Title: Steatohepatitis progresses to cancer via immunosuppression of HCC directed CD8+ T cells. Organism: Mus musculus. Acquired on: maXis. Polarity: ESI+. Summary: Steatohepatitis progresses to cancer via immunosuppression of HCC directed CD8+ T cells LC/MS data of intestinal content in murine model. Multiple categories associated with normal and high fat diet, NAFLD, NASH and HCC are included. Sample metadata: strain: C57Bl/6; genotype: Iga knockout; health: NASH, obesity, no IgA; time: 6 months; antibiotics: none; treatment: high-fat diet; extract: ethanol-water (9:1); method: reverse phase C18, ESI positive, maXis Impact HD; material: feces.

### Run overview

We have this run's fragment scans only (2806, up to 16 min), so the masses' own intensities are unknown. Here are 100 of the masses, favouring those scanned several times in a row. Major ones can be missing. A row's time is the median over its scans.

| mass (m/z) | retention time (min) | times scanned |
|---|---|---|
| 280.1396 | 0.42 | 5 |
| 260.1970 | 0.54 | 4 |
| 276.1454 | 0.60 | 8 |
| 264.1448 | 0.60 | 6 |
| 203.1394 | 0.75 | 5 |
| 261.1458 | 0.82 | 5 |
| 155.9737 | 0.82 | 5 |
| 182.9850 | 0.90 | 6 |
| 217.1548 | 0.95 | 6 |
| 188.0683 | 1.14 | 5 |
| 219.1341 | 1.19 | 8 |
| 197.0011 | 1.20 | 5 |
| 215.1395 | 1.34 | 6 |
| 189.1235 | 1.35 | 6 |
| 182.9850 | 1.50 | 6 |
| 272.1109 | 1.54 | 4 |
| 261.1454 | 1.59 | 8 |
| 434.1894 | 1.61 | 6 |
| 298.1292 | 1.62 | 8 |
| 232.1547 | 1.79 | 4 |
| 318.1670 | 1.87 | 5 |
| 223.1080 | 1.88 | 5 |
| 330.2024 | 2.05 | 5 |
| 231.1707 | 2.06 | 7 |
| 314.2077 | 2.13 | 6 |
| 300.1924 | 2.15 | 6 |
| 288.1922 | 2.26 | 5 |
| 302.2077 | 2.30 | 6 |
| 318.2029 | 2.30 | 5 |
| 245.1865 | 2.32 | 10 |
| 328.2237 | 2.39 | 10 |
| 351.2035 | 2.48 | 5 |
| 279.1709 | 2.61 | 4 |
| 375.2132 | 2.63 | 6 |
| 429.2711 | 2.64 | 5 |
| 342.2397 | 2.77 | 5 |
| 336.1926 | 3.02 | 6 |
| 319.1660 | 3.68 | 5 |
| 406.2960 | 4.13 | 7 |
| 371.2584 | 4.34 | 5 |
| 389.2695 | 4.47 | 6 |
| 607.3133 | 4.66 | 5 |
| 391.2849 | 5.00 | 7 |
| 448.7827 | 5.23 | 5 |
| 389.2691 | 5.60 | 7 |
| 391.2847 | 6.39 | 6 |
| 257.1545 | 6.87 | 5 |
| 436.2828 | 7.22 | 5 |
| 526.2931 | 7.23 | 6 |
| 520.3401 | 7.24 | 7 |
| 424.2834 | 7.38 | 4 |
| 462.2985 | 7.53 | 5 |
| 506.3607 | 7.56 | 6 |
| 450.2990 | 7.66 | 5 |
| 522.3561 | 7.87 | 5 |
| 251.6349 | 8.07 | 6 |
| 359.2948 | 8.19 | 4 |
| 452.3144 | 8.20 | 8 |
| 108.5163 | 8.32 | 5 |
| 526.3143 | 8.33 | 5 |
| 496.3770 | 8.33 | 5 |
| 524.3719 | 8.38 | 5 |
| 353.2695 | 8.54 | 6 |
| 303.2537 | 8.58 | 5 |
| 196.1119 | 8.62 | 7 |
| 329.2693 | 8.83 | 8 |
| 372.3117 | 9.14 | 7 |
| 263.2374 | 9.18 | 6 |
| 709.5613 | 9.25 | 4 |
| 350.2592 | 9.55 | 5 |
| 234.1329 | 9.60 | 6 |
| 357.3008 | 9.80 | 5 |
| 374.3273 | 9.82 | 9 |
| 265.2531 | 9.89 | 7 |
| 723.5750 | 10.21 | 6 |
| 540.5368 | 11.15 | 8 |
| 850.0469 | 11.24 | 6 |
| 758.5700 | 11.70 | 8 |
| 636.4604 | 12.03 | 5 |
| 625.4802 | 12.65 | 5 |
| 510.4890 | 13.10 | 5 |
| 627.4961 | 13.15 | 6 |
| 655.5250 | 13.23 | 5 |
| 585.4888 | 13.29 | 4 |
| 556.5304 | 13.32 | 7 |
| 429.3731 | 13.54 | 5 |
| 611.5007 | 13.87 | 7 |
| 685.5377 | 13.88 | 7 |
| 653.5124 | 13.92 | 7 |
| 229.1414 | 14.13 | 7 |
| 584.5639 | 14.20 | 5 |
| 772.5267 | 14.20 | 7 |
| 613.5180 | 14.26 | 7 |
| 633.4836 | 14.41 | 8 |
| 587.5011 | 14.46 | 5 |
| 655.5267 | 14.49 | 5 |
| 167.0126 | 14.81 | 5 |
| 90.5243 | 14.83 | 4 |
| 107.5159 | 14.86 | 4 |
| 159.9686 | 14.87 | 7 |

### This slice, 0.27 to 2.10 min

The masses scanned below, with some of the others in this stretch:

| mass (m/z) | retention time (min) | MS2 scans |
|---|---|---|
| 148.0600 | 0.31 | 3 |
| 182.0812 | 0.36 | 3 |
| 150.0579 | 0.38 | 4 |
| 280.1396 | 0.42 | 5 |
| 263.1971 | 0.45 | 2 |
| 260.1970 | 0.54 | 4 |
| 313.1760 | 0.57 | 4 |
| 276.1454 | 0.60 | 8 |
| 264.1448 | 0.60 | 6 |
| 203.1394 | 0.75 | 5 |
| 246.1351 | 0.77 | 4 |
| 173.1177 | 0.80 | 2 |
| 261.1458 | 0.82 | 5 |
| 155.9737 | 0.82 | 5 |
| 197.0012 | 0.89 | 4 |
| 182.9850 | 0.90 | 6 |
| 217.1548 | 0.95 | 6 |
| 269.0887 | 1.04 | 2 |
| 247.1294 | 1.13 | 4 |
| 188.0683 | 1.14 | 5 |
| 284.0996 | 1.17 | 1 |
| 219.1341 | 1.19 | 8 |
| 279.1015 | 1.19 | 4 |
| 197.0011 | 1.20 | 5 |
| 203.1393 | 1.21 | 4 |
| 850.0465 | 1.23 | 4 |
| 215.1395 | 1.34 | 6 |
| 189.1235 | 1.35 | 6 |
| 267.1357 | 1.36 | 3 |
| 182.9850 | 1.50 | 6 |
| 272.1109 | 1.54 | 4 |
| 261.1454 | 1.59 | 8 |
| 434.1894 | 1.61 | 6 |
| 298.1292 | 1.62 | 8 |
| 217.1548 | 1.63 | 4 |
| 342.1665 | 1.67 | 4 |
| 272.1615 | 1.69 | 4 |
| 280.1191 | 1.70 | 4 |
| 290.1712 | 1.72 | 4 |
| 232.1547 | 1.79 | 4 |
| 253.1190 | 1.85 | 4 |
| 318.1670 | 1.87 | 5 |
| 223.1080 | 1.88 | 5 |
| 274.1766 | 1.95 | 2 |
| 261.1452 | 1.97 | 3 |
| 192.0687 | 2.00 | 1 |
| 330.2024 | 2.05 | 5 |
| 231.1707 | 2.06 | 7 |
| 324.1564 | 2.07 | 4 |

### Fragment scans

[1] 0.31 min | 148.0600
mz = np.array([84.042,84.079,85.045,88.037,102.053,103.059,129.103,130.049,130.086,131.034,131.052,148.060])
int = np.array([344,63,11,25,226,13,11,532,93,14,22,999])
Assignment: Neutral formula C5H9NO4 ([M+H]+); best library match glutamic acid, SMILES NC(CCC(=O)O)C(=O)O. Compound class: Organic acids and derivatives > Carboxylic acids and derivatives.

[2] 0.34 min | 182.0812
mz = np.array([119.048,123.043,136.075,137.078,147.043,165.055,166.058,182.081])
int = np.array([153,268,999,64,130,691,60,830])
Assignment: Losses: H3N (ammonia) to 165.055, CH2O2 (formic acid (or H2O + CO)) to 136.075. Diagnostic: 136.075 tyrosine immonium. Tyrosine, C9H11NO3, [M+H]+, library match (level 2). SMILES NC(Cc1ccc(O)cc1)C(=O)O

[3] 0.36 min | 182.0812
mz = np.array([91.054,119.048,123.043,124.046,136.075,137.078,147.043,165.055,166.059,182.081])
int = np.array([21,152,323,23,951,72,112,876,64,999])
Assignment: [M+H]+ of Tyrosine (C9H11NO3); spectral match. NC(Cc1ccc(O)cc1)C(=O)O. (Carboxylic acids and derivatives)

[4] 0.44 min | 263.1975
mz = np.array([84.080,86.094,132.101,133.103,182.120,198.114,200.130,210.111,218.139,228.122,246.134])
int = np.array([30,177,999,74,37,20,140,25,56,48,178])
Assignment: Ion formula C12H27N2O4+; adduct and structure open. Likely class: Carboxylic acids and derivatives.

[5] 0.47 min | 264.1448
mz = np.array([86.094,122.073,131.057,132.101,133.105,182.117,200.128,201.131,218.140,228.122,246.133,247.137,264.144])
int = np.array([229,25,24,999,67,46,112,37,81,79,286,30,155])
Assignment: Assigned ions: 246.133 C11H20NO5+, 228.122 C11H18NO4+, 200.128 C10H18NO3+, 182.117 C10H16NO2+, 132.101 C6H14NO2+. Ion C11H22NO6+, likely [M+H]+ of C11H21NO6; structure open. Likely class: Carboxylic acids and derivatives.
Candidates for C11H21NO6 [M+H]+, with the chance of each: CC(C)CC(NCC(=O)C(O)C(O)CO)C(=O)O: 0.08; CC(C)CC(NC1OC(CO)C(O)C1O)C(=O)O (in silico): 0.03; CC(C)CC(NC(=O)CC(O)C(O)CO)C(=O)O (in silico): 0.03; other: 0.86

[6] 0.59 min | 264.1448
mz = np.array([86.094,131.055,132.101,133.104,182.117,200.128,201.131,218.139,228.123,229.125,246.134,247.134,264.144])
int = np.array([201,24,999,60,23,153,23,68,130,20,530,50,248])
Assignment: Ion C11H22NO6+, likely [M+H]+ of C11H21NO6; structure open. Likely class: Carboxylic acids and derivatives.
Candidates for C11H21NO6 [M+H]+, with the chance of each: CC(C)CC(NCC(=O)C(O)C(O)CO)C(=O)O: 0.08; CC(C)CC(NC1OC(CO)C(O)C1O)C(=O)O (in silico): 0.03; CC(C)CC(NC(=O)CC(O)C(O)CO)C(=O)O (in silico): 0.03; other: 0.86

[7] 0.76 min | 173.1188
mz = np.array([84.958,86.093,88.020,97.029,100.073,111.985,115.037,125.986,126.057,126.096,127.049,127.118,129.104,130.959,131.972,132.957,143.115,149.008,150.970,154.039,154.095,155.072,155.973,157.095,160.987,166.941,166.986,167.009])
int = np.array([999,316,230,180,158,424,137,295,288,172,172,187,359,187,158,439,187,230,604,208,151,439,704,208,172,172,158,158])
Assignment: Unassigned.

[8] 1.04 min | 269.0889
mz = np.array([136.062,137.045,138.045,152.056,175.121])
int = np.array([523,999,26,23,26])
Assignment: Inosine, O=c1nc[nH]c2c1ncn2C1OC(CO)C(O)C1O; C10H12N4O5, [M+H]+. No standard was run.
Candidates for C10H12N4O5 [M+H]+, with the chance of each: Inosine, O=c1nc[nH]c2c1ncn2C1OC(CO)C(O)C1O: 0.90; other: 0.10

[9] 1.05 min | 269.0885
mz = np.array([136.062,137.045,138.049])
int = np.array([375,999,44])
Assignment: Inosine, O=c1nc[nH]c2c1ncn2C1OC(CO)C(O)C1O; C10H12N4O5, [M+H]+. No standard was run. Likely class: Purine nucleosides.
Candidates for C10H12N4O5 [M+H]+, with the chance of each: Inosine, O=c1nc[nH]c2c1ncn2C1OC(CO)C(O)C1O: 0.91; other: 0.09

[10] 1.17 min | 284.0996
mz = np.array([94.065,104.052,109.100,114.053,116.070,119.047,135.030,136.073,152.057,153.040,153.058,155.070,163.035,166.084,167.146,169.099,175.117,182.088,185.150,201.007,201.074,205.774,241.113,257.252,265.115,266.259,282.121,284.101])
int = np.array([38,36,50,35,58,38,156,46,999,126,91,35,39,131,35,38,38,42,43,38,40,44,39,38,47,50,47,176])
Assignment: Ion formula C10H14N5O5+; adduct and structure open. Likely class: Purine nucleosides.
Candidates for C10H13N5O5 [M+H]+, with the chance of each: Guanosine, Nc1nc2c(ncn2C2OC(CO)C(O)C2O)c(=O)[nH]1: 0.07; Crotonoside, Nc1nc(O)nc2c1ncn2C1OC(CO)C(O)C1O: 0.05; Nc1nc2c(ncn2C2(O)C(O)COC2CO)c(=O)[nH]1: 0.03; 7-beta-Ribofuranosylguanine, Nc1nc2ncn(C3OC(CO)C(O)C3O)c2c(=O)[nH]1: 0.03; other: 0.82

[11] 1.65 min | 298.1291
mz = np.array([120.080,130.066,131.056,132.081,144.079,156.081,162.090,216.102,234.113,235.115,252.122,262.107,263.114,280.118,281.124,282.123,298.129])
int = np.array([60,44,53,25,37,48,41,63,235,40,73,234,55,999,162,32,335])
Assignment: Ion C14H20NO6+, likely [M+H]+ of C14H19NO6; structure open. Likely class: Carboxylic acids and derivatives.
Candidates for C14H19NO6 [M+H]+, with the chance of each: O=C(O)C(Cc1ccccc1)NCC1(O)OCC(O)C1O: 0.24; O=C(O)C(Cc1ccccc1)NCC(=O)C(O)C(O)CO: 0.19; other: 0.57

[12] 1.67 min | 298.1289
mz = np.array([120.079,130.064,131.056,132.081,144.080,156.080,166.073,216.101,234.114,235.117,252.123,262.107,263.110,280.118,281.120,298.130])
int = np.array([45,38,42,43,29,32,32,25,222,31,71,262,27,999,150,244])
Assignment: Ion C14H20NO6+, likely [M+H]+ of C14H19NO6; structure open. Likely class: Carboxylic acids and derivatives.
Candidates for C14H19NO6 [M+H]+, with the chance of each: O=C(O)C(Cc1ccccc1)NCC1(O)OCC(O)C1O: 0.24; O=C(O)C(Cc1ccccc1)NCC(=O)C(O)C(O)CO: 0.19; other: 0.57

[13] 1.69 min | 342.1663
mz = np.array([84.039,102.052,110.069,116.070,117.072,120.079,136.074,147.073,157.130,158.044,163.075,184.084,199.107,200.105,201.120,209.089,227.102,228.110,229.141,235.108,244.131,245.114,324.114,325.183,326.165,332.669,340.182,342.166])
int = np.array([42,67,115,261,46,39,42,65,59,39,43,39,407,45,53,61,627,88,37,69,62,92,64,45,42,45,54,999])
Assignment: Fragments: 235.108 C12H15N2O3+, 227.102 C10H15N2O4+, 199.107 C9H15N2O3+, 163.075 C10H11O2+, 158.044 C6H8NO4+, 116.070 C5H10NO2+. Ion C15H24N3O6+, likely [M+H]+ of C15H23N3O6; structure open.
Candidates for C15H23N3O6 [M+H]+, with the chance of each: Pro-Glu-Pro, O=C(O)CCC(NC(=O)C1CCCN1)C(=O)N1CCCC1C(=O)O: 0.24; other: 0.76

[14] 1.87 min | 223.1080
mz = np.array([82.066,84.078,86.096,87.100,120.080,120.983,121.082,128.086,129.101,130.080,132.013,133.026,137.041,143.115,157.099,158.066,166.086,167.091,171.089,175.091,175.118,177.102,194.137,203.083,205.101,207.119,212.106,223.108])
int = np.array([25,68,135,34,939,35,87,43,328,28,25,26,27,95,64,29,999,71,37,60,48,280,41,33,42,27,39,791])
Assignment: Peaks explained: 166.086 C9H12NO2+, 120.080 C8H10N+. Glycyl-phenylalanine, NCC(=O)NC(Cc1ccccc1)C(=O)O or a close isomer (C11H14N2O3, [M+H]+).

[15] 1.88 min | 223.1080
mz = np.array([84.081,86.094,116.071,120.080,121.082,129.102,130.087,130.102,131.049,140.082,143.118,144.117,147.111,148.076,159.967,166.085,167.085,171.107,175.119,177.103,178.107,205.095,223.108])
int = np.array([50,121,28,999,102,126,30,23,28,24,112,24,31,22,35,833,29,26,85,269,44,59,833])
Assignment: Glycyl-phenylalanine, NCC(=O)NC(Cc1ccccc1)C(=O)O or a close isomer (C11H14N2O3, [M+H]+).

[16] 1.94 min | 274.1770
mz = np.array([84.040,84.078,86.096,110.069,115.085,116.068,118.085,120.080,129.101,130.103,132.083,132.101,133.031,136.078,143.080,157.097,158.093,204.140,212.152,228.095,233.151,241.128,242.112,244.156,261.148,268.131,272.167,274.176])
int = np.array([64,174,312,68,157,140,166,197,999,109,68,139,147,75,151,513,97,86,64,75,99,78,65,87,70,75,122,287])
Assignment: Ion C12H24N3O4+, likely [M+H]+ of C12H23N3O4; structure open.

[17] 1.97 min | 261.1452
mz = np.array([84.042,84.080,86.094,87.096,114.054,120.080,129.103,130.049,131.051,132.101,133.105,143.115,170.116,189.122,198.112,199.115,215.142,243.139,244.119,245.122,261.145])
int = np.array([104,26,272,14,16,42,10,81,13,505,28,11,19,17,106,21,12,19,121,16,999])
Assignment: Peaks explained: 198.112 C10H16NO3+, 132.101 C6H14NO2+. [M+H]+ of gamma-Glutamylleucine (C11H20N2O5); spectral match. CC(C)CC(N=C(O)CCC(N)C(=O)O)C(=O)O Regioisomers cannot be ruled out by MS2.

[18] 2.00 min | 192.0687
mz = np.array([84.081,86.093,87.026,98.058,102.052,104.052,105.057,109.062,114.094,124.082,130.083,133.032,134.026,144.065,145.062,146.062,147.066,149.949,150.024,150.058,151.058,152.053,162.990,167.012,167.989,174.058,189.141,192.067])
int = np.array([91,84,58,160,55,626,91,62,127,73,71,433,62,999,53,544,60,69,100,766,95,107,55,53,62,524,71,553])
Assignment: Tentative: N-acetyl-dl-methionine (C7H13NO3S, [M+H]+), CSCCC(NC(C)=O)C(=O)O, or a close isomer. Alternative with the same formula: CCCC(=O)NC(CS)C(=O)O.

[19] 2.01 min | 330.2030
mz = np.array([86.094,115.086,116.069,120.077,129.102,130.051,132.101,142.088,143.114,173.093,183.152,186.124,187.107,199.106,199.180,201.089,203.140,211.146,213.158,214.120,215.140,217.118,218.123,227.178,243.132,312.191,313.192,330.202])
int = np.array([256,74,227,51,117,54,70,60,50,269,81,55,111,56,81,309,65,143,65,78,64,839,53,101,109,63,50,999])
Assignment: Assigned ions: 243.132 C11H19N2O4+, 217.118 C9H17N2O4+, 199.180 C11H23N2O+, 187.107 C8H15N2O3+, 129.102 C6H13N2O+, 115.086 C5H11N2O+. Ion C15H28N3O5+, likely [M+H]+ of C15H27N3O5; structure open.
Candidates for C15H27N3O5 [M+H]+, with the chance of each: Ile-Pro-Thr, CCC(C)C(N)C(=O)N1CCCC1C(=O)NC(C(=O)O)C(C)O: 0.20; Leu-Pro-Thr, CC(C)CC(N)C(=O)N1CCCC1C(=O)NC(C(=O)O)C(C)O: 0.06; Ile-Thr-Pro, CCC(C)C(N)C(=O)NC(C(=O)N1CCCC1C(=O)O)C(C)O: 0.03; other: 0.71

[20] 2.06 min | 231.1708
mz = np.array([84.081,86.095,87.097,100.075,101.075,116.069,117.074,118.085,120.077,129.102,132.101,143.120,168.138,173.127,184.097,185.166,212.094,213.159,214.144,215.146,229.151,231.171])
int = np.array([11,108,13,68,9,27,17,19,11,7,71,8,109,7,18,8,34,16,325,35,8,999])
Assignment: Ion formula C11H23N2O3+; adduct and structure open. Likely class: Carboxylic acids and derivatives. Possibly formed in the source.

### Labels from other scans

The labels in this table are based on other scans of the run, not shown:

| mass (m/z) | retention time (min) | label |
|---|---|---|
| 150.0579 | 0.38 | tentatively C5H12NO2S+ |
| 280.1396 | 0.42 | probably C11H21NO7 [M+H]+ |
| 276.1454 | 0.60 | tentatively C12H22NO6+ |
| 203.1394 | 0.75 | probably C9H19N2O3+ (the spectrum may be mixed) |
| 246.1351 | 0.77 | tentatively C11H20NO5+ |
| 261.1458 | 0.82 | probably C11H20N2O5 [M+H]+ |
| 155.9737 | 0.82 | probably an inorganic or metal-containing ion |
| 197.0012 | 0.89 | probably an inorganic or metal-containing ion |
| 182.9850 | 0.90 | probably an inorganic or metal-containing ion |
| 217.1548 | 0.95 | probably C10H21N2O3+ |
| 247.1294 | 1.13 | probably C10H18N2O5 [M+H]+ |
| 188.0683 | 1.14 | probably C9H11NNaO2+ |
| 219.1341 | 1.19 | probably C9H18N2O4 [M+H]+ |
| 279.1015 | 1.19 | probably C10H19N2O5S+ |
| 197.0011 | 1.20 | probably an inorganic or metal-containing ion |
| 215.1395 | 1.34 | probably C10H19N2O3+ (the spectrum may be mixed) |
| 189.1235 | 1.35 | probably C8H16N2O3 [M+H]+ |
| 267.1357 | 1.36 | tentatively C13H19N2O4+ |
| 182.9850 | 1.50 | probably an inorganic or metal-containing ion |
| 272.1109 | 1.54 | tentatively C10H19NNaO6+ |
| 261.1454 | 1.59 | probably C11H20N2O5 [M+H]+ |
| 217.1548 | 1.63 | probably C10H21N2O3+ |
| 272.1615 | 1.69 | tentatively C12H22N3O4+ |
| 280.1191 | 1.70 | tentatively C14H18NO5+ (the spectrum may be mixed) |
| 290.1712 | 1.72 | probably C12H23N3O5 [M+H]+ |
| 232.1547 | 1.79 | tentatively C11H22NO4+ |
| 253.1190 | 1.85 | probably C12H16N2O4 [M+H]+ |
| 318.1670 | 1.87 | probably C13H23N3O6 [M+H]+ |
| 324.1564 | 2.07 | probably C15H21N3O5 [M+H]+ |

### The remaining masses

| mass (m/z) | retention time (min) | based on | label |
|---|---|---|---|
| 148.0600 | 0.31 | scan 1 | putatively glutamic acid, C5H9NO4 [M+H]+ |
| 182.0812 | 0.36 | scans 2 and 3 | putatively Tyrosine, C9H11NO3 [M+H]+ |
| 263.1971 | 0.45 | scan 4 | C12H27N2O4+ |
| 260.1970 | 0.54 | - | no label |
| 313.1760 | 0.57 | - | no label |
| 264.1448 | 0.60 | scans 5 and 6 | probably C11H21NO6 [M+H]+ |
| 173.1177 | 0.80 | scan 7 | no label |
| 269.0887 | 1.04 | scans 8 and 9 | Inosine, C10H12N4O5 [M+H]+ |
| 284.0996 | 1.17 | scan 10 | C10H14N5O5+ |
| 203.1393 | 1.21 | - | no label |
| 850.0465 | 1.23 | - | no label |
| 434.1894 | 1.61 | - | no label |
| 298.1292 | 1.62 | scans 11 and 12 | probably C14H19NO6 [M+H]+ |
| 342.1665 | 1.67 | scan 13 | probably C15H23N3O6 [M+H]+ |
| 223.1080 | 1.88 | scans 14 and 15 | Glycyl-phenylalanine or an isomer, C11H14N2O3 [M+H]+ |
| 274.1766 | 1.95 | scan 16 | probably C12H23N3O4 [M+H]+ |
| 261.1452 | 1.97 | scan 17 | putatively gamma-Glutamylleucine or an isomer, C11H20N2O5 [M+H]+ |
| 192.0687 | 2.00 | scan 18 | tentatively N-acetyl-dl-methionine or an isomer, C7H13NO3S [M+H]+ |
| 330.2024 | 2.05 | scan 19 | probably C15H27N3O5 [M+H]+ |
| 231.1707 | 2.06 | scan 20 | C11H23N2O3+ |